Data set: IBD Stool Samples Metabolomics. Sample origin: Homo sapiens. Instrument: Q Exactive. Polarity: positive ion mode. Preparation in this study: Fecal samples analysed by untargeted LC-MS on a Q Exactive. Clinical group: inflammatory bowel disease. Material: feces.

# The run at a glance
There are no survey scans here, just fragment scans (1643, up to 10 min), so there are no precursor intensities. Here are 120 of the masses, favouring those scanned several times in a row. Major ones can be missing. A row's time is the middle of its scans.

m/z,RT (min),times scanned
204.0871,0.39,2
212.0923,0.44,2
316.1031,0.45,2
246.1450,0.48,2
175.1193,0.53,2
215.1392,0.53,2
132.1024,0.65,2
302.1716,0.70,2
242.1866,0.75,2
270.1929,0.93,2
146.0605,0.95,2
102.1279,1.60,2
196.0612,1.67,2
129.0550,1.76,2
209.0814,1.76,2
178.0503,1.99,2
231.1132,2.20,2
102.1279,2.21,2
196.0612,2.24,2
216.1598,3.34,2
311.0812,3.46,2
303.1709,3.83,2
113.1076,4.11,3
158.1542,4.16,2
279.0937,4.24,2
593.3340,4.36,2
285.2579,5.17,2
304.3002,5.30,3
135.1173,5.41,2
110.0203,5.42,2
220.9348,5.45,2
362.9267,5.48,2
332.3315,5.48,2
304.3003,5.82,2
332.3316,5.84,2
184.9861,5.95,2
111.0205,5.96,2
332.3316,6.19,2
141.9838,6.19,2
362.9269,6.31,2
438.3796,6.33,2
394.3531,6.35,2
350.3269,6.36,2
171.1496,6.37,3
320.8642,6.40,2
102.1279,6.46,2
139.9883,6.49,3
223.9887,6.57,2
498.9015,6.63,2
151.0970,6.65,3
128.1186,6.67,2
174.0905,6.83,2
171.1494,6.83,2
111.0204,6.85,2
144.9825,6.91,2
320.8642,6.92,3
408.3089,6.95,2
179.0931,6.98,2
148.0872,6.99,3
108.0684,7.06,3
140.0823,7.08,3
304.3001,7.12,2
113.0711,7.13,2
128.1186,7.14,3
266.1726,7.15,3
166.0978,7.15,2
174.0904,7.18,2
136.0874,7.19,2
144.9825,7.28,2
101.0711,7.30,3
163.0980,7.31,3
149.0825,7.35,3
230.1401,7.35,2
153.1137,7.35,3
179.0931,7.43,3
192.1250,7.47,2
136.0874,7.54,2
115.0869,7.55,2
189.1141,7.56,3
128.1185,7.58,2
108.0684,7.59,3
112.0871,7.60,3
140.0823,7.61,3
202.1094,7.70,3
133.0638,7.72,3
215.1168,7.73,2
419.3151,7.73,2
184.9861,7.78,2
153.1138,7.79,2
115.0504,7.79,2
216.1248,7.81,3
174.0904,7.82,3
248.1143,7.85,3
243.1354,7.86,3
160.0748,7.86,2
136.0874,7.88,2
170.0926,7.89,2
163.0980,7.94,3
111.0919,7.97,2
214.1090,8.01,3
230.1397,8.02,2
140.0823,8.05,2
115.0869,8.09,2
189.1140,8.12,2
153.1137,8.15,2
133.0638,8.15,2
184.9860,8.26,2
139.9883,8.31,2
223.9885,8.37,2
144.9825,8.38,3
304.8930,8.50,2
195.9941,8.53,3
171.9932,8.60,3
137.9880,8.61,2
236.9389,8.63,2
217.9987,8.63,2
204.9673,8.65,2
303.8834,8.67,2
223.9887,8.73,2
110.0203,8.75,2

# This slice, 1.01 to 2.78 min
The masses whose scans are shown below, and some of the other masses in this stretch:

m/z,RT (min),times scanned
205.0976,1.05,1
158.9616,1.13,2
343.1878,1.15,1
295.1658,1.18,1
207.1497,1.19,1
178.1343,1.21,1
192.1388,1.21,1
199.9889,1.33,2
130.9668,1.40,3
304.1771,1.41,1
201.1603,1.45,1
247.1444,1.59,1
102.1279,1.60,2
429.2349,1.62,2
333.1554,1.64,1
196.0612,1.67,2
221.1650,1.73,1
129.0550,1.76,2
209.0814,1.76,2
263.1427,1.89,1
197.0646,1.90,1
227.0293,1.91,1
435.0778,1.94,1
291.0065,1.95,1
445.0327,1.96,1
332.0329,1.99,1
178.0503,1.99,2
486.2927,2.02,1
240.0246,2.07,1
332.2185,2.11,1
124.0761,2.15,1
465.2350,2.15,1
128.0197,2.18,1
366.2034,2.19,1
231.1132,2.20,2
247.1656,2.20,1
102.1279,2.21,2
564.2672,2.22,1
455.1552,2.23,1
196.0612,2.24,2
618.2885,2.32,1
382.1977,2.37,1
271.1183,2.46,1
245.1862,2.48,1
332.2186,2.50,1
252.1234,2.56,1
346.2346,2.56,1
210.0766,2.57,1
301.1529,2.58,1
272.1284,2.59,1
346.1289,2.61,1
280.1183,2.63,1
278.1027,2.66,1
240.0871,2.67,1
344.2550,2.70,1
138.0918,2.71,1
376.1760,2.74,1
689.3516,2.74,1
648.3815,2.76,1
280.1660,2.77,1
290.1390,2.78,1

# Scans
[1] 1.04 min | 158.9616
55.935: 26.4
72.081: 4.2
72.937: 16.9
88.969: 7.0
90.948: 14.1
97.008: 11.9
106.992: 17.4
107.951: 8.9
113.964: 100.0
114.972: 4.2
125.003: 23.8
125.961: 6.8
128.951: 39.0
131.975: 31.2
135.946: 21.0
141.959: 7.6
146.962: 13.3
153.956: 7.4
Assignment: Reads as salt cluster ion. Estimated probability 0.80.

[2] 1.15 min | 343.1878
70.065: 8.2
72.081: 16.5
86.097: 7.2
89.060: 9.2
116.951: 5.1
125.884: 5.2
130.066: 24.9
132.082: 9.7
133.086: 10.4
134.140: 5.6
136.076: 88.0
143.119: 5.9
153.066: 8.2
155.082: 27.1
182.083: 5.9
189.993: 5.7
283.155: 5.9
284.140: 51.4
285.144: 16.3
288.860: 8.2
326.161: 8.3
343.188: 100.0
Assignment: Assigned ions: 284.140 C16H18N3O2+, 136.076 C8H10NO+. Tentative composition C17H23N6O2+. Estimated probability 0.66.
Structure candidates for C17H22N6O2 [M+H]+, most likely first:
NC(N)=NCCCC1NC(=O)C(Cc2c[nH]c3ccccc23)NC1=O: 0.35
not listed: 0.65

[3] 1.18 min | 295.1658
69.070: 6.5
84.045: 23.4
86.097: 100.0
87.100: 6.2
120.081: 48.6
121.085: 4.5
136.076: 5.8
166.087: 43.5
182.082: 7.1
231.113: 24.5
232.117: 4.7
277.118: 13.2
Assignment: Tentatively H-Leu-Tyr-OH, CC(C)CC(N)C(=O)NC(Cc1ccc(O)cc1)C(=O)O or a related isomer (C15H22N2O4, [M+H]+). Estimated probability 0.54.

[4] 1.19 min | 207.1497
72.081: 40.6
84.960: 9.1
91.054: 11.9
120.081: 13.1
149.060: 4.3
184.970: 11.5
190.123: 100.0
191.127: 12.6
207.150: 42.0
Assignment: Assigned ions: 190.123 C12H16NO+, 120.081 C8H10N+, 72.081 C4H10N+. C12H19N2O+; most likely C12H18N2O as [M+H]+. No structure assigned. Estimated probability 0.98. Likely class: Benzene and substituted derivatives.
Structure candidates for C12H18N2O [M+H]+, most likely first:
N-(4-aminobutyl)-2-phenylacetamide, NCCCCNC(=O)Cc1ccccc1 (in silico): 0.22
not listed: 0.78

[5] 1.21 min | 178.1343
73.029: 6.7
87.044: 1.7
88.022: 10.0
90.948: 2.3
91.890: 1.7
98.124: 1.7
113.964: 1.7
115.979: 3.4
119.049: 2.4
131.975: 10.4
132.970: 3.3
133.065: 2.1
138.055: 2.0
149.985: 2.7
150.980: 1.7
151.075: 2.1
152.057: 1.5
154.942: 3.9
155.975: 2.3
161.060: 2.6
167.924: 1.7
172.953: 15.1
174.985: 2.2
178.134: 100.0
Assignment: Unknown.

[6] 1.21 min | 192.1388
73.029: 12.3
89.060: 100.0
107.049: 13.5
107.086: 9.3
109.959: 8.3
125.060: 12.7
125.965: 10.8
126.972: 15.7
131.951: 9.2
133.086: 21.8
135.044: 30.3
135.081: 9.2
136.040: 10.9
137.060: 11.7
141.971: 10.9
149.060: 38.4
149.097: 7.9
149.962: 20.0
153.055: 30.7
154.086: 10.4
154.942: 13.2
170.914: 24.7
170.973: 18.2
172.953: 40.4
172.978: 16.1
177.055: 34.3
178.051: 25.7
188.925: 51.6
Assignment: Tentative composition C12H18NO+. This scan alone may not settle the call. Much of the strong signal is not assigned to this ion.

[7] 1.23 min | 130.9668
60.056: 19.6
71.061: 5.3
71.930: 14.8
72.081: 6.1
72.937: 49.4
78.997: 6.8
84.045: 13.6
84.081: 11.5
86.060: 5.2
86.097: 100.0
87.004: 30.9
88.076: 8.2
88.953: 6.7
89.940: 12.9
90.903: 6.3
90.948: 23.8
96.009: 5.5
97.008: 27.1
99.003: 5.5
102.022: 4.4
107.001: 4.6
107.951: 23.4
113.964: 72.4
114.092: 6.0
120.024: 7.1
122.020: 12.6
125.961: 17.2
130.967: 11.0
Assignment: Reads as iron adduct ion (FeC2H5NO2+). Estimated probability 0.97.

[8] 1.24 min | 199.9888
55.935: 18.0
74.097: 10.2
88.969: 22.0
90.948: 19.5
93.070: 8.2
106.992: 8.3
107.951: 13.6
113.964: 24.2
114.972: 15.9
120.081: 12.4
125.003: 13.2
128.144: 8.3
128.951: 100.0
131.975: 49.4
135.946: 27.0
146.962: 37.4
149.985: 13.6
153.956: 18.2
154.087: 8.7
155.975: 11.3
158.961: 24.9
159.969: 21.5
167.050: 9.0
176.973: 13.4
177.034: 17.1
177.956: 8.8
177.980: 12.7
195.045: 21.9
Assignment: Reads as inorganic or metal-containing ion. Estimated probability 0.80.

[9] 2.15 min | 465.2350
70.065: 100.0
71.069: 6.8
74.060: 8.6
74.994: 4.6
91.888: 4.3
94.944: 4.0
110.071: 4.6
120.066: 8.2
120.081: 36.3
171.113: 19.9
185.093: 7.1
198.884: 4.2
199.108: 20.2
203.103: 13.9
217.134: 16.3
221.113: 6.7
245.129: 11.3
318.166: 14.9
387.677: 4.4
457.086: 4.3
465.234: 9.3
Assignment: C22H33N4O7+; most likely C22H32N4O7 as [M+H]+. No structure assigned. Estimated probability 0.95. Likely class: Polypeptides.
Structure candidates for C22H32N4O7 [M+H]+, most likely first:
CC(O)C(NC(=O)C(NC(=O)C1CCCN1C(=O)C(N)Cc1ccccc1)C(C)O)C(=O)O (in silico): 0.20
not listed: 0.80

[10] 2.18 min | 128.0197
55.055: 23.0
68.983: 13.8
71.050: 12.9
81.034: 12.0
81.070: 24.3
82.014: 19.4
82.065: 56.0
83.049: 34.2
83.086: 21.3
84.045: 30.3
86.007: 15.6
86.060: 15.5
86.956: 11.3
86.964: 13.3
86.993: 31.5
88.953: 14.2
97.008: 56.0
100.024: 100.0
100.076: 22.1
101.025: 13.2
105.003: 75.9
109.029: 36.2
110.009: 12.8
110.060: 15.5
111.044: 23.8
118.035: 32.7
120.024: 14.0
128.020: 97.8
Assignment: Reads as magnesium adduct ion (MgC3H6NO3+). Estimated probability 0.79.

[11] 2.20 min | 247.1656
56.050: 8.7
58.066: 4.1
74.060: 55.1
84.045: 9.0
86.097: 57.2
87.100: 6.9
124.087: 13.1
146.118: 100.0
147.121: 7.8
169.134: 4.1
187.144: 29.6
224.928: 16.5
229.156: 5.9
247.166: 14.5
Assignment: Fragments: 187.144 C9H19N2O2+, 146.118 C7H16NO2+, 86.097 C5H12N+, 74.060 C3H8NO+. Level 3: related to the [M+H]+ ion of Thr-Ile, CCC(C)C(NC(=O)C(N)C(C)O)C(=O)O, with +CH2 (+14.0157 Da). 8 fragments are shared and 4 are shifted. Likely C11H22N2O4, observed as [M+H]+. The link is tentative.

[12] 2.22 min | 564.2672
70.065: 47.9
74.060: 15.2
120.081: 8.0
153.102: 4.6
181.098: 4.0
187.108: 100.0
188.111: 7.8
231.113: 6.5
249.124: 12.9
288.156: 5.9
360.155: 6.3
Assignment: Fragment formulas: 187.108 C8H15N2O3+, 70.065 C4H8N+. C26H38N5O9+; most likely C26H37N5O9 as [M+H]+. No structure assigned. Estimated probability 1.00. Likely class: Polypeptides.
Structure candidates for C26H37N5O9 [M+H]+, most likely first:
CC(NC(=O)C1CCCN1C(=O)C(NC(=O)C(Cc1ccccc1)NC(=O)C(N)CCC(=O)O)C(C)O)C(=O)O (in silico): 0.20
not listed: 0.80

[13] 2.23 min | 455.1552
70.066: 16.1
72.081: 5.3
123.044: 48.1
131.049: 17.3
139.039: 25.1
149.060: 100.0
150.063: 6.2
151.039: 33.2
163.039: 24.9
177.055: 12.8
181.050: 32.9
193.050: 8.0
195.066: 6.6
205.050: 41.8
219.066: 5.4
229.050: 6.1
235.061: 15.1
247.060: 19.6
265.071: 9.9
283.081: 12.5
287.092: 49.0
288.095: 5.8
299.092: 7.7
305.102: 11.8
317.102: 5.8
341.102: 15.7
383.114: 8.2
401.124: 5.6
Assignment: Fragment formulas: 287.092 C16H15O5+, 149.060 C9H9O2+, 123.044 C7H7O2+. Formula only (level 4): C21H26O11, [M+H]+.

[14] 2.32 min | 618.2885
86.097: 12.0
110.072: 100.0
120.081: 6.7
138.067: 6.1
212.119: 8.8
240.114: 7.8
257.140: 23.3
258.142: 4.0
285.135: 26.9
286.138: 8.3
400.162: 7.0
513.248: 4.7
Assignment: C28H40N7O9+; most likely C28H39N7O9 as [M+H]+. No structure assigned. Estimated probability 0.98. Likely class: Polypeptides.

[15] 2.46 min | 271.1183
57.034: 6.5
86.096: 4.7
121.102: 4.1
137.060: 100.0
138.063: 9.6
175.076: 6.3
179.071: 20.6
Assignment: Fragments: 179.071 C10H11O3+, 175.076 C11H11O2+, 137.060 C8H9O2+, 57.034 C3H5O+. C13H19O6+; most likely C13H18O6 as [M+H]+. No structure assigned. Estimated probability 0.97.
Structure candidates for C13H18O6 [M+H]+, most likely first:
COc1cc(CCC(=O)OCC(O)CO)ccc1O (in silico): 0.10
COc1ccc(CCC(=O)OCC(O)CO)cc1O (in silico): 0.03
COc1cc(CCC(=O)OC(CO)CO)ccc1O (in silico): 0.03
not listed: 0.84

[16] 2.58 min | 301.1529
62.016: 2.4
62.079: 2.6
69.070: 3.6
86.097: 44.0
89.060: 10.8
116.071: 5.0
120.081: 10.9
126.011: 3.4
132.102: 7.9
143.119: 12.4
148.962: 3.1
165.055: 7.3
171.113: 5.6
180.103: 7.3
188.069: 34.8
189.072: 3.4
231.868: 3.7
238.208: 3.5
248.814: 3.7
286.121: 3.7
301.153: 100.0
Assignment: Assigned product ions: 188.069 C9H11NNaO2+, 143.119 C7H15N2O+, 86.097 C5H12N+. C15H22N2NaO3+; most likely C15H22N2O3 as [M+Na]+. No structure assigned. Estimated probability 0.94. Likely class: Carboxylic acids and derivatives.

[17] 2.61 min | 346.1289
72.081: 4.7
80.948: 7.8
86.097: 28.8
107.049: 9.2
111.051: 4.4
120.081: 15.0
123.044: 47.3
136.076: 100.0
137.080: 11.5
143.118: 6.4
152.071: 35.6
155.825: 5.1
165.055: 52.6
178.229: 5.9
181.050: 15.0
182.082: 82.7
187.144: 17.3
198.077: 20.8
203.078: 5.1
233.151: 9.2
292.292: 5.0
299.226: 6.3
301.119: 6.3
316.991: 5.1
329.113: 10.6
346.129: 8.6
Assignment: Peaks explained: 182.082 C9H12NO3+, 165.055 C9H9O3+, 136.076 C8H10NO+, 123.044 C7H7O2+. The ion is C18H20NO6+. Estimated probability 1.00. Likely class: Carboxylic acids and derivatives.

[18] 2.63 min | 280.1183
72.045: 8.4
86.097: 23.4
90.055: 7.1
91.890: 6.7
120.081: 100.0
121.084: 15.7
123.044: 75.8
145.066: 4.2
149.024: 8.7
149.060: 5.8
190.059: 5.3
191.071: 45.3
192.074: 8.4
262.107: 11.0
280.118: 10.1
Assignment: Fragment formulas: 191.071 C11H11O3+, 123.044 C7H7O2+, 120.081 C8H10N+, 86.097 C5H12N+. The ion is C14H18NO5+. Estimated probability 0.97.

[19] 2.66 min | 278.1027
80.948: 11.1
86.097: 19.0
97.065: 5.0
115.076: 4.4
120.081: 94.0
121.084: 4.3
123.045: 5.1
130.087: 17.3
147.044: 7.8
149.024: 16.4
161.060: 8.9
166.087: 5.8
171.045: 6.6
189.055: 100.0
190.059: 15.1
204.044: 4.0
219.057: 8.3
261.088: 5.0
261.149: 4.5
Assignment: Fragment formulas: 189.055 C11H9O3+, 130.087 C6H12NO2+, 120.081 C8H10N+. C14H16NO5+; most likely C14H15NO5 as [M+H]+. No structure assigned. Estimated probability 0.95. Likely class: Carboxylic acids and derivatives.
Structure candidates for C14H15NO5 [M+H]+, most likely first:
CC(NC(=O)C=CC=Cc1ccc(O)c(O)c1)C(=O)O (in silico): 0.15
CC(NC(=O)C=CC=Cc1cc(O)cc(O)c1)C(=O)O (in silico): 0.05
not listed: 0.80

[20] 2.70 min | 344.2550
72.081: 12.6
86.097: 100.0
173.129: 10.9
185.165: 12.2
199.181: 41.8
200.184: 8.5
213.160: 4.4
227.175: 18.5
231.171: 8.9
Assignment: Fragments: 227.175 C12H23N2O2+, 199.181 C11H23N2O+, 185.165 C10H21N2O+, 173.129 C8H17N2O2+, 86.097 C5H12N+, 72.081 C4H10N+. C17H34N3O4+; most likely C17H33N3O4 as [M+H]+. No structure assigned. Estimated probability 0.93. Likely class: Polypeptides.

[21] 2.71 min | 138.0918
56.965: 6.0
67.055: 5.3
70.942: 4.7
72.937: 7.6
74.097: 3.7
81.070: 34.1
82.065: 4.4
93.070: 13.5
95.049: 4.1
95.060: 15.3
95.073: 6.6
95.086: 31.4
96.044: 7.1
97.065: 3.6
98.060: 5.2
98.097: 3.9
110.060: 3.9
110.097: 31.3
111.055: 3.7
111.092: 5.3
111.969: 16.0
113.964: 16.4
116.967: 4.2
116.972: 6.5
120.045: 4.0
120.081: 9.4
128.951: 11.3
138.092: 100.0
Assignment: Assigned ions: 110.097 C7H12N+, 95.086 C7H11+, 81.070 C6H9+. The ion is C8H12NO+. Estimated probability 0.92.

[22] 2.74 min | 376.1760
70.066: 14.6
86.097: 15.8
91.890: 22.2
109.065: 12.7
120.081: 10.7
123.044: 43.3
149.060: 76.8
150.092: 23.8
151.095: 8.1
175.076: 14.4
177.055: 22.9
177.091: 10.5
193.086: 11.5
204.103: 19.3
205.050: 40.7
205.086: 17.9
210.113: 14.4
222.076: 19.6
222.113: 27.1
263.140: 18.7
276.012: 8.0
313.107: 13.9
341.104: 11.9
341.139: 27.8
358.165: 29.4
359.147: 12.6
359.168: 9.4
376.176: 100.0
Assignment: Fragments: 358.165 C20H24NO5+, 341.139 C20H21O5+, 222.113 C12H16NO3+, 205.050 C11H9O4+, 149.060 C9H9O2+, 123.044 C7H7O2+. The ion is C20H26NO6+. Estimated probability 0.98.

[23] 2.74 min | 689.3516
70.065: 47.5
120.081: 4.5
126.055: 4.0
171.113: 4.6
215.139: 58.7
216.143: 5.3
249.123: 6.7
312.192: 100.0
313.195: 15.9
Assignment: Assigned product ions: 312.192 C15H26N3O4+, 215.139 C10H19N2O3+, 70.065 C4H8N+. C33H49N6O10+; most likely C33H48N6O10 as [M+H]+. No structure assigned. Estimated probability 0.99. Likely class: Polypeptides.
Structure candidates for C33H48N6O10 [M+H]+, most likely first:
CC(C)C(NC(=O)C1CCCN1C(=O)C1CCCN1C(=O)C(NC(=O)C(Cc1ccccc1)NC(=O)C(N)CCC(=O)O)C(C)O)C(=O)O (in silico): 0.21
not listed: 0.79

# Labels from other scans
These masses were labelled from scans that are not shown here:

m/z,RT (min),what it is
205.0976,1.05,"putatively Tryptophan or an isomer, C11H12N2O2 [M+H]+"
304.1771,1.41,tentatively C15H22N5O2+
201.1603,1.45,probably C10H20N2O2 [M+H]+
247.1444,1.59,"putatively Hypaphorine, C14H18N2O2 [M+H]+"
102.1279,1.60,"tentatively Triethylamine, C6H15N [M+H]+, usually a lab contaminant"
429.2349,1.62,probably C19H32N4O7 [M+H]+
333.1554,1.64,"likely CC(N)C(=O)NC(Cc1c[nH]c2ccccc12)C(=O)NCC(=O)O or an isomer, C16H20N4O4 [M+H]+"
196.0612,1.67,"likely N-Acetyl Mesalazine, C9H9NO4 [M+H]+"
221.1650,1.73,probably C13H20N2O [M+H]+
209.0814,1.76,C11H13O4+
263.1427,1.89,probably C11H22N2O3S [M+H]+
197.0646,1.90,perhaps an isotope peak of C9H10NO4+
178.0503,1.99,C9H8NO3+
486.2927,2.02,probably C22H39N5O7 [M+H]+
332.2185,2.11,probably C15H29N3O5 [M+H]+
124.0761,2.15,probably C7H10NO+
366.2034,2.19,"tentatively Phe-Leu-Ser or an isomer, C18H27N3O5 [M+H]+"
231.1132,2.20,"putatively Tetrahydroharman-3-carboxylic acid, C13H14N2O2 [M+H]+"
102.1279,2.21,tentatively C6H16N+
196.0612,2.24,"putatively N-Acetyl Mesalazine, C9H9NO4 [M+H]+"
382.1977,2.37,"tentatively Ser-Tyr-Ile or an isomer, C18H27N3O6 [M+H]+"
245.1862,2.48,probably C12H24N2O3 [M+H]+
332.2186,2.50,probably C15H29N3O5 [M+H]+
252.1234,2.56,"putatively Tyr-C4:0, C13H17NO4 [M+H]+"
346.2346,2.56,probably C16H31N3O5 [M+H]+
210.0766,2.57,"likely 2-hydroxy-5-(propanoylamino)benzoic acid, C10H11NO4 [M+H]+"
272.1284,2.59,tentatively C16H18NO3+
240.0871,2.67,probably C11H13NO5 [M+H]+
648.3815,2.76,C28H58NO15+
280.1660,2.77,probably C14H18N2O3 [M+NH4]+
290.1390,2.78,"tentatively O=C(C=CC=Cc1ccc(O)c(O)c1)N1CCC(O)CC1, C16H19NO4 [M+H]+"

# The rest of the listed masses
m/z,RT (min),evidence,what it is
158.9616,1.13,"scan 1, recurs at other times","probably a salt cluster ion (perhaps background, or a peak's tail)"
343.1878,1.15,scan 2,tentatively C17H23N6O2+
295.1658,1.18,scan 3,"tentatively H-Leu-Tyr-OH or an isomer, C15H22N2O4 [M+H]+"
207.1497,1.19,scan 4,probably C12H18N2O [M+H]+
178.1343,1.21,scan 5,unknown
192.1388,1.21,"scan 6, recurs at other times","tentatively C12H18NO+ (the spectrum may be mixed) (perhaps background, or a peak's tail)"
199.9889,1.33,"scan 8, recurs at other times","probably an inorganic or metal-containing ion (perhaps background, or a peak's tail)"
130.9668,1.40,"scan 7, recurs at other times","probably an iron adduct ion (perhaps background, or a peak's tail)"
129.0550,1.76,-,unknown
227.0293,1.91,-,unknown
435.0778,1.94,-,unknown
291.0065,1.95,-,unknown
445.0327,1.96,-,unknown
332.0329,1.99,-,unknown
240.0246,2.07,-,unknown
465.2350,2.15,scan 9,probably C22H32N4O7 [M+H]+
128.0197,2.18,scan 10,probably a magnesium adduct ion
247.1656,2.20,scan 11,probably C11H22N2O4 [M+H]+
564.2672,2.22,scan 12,probably C26H37N5O9 [M+H]+
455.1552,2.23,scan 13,probably C21H26O11 [M+H]+
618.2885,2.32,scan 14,probably C28H39N7O9 [M+H]+
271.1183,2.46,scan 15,probably C13H18O6 [M+H]+
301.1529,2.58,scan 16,probably C15H22N2O3 [M+Na]+
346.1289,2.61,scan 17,C18H20NO6+
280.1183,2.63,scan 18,C14H18NO5+
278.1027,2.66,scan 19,probably C14H15NO5 [M+H]+
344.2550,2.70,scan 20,probably C17H33N3O4 [M+H]+
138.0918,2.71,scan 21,C8H12NO+
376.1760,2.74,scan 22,C20H26NO6+
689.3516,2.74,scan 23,probably C33H48N6O10 [M+H]+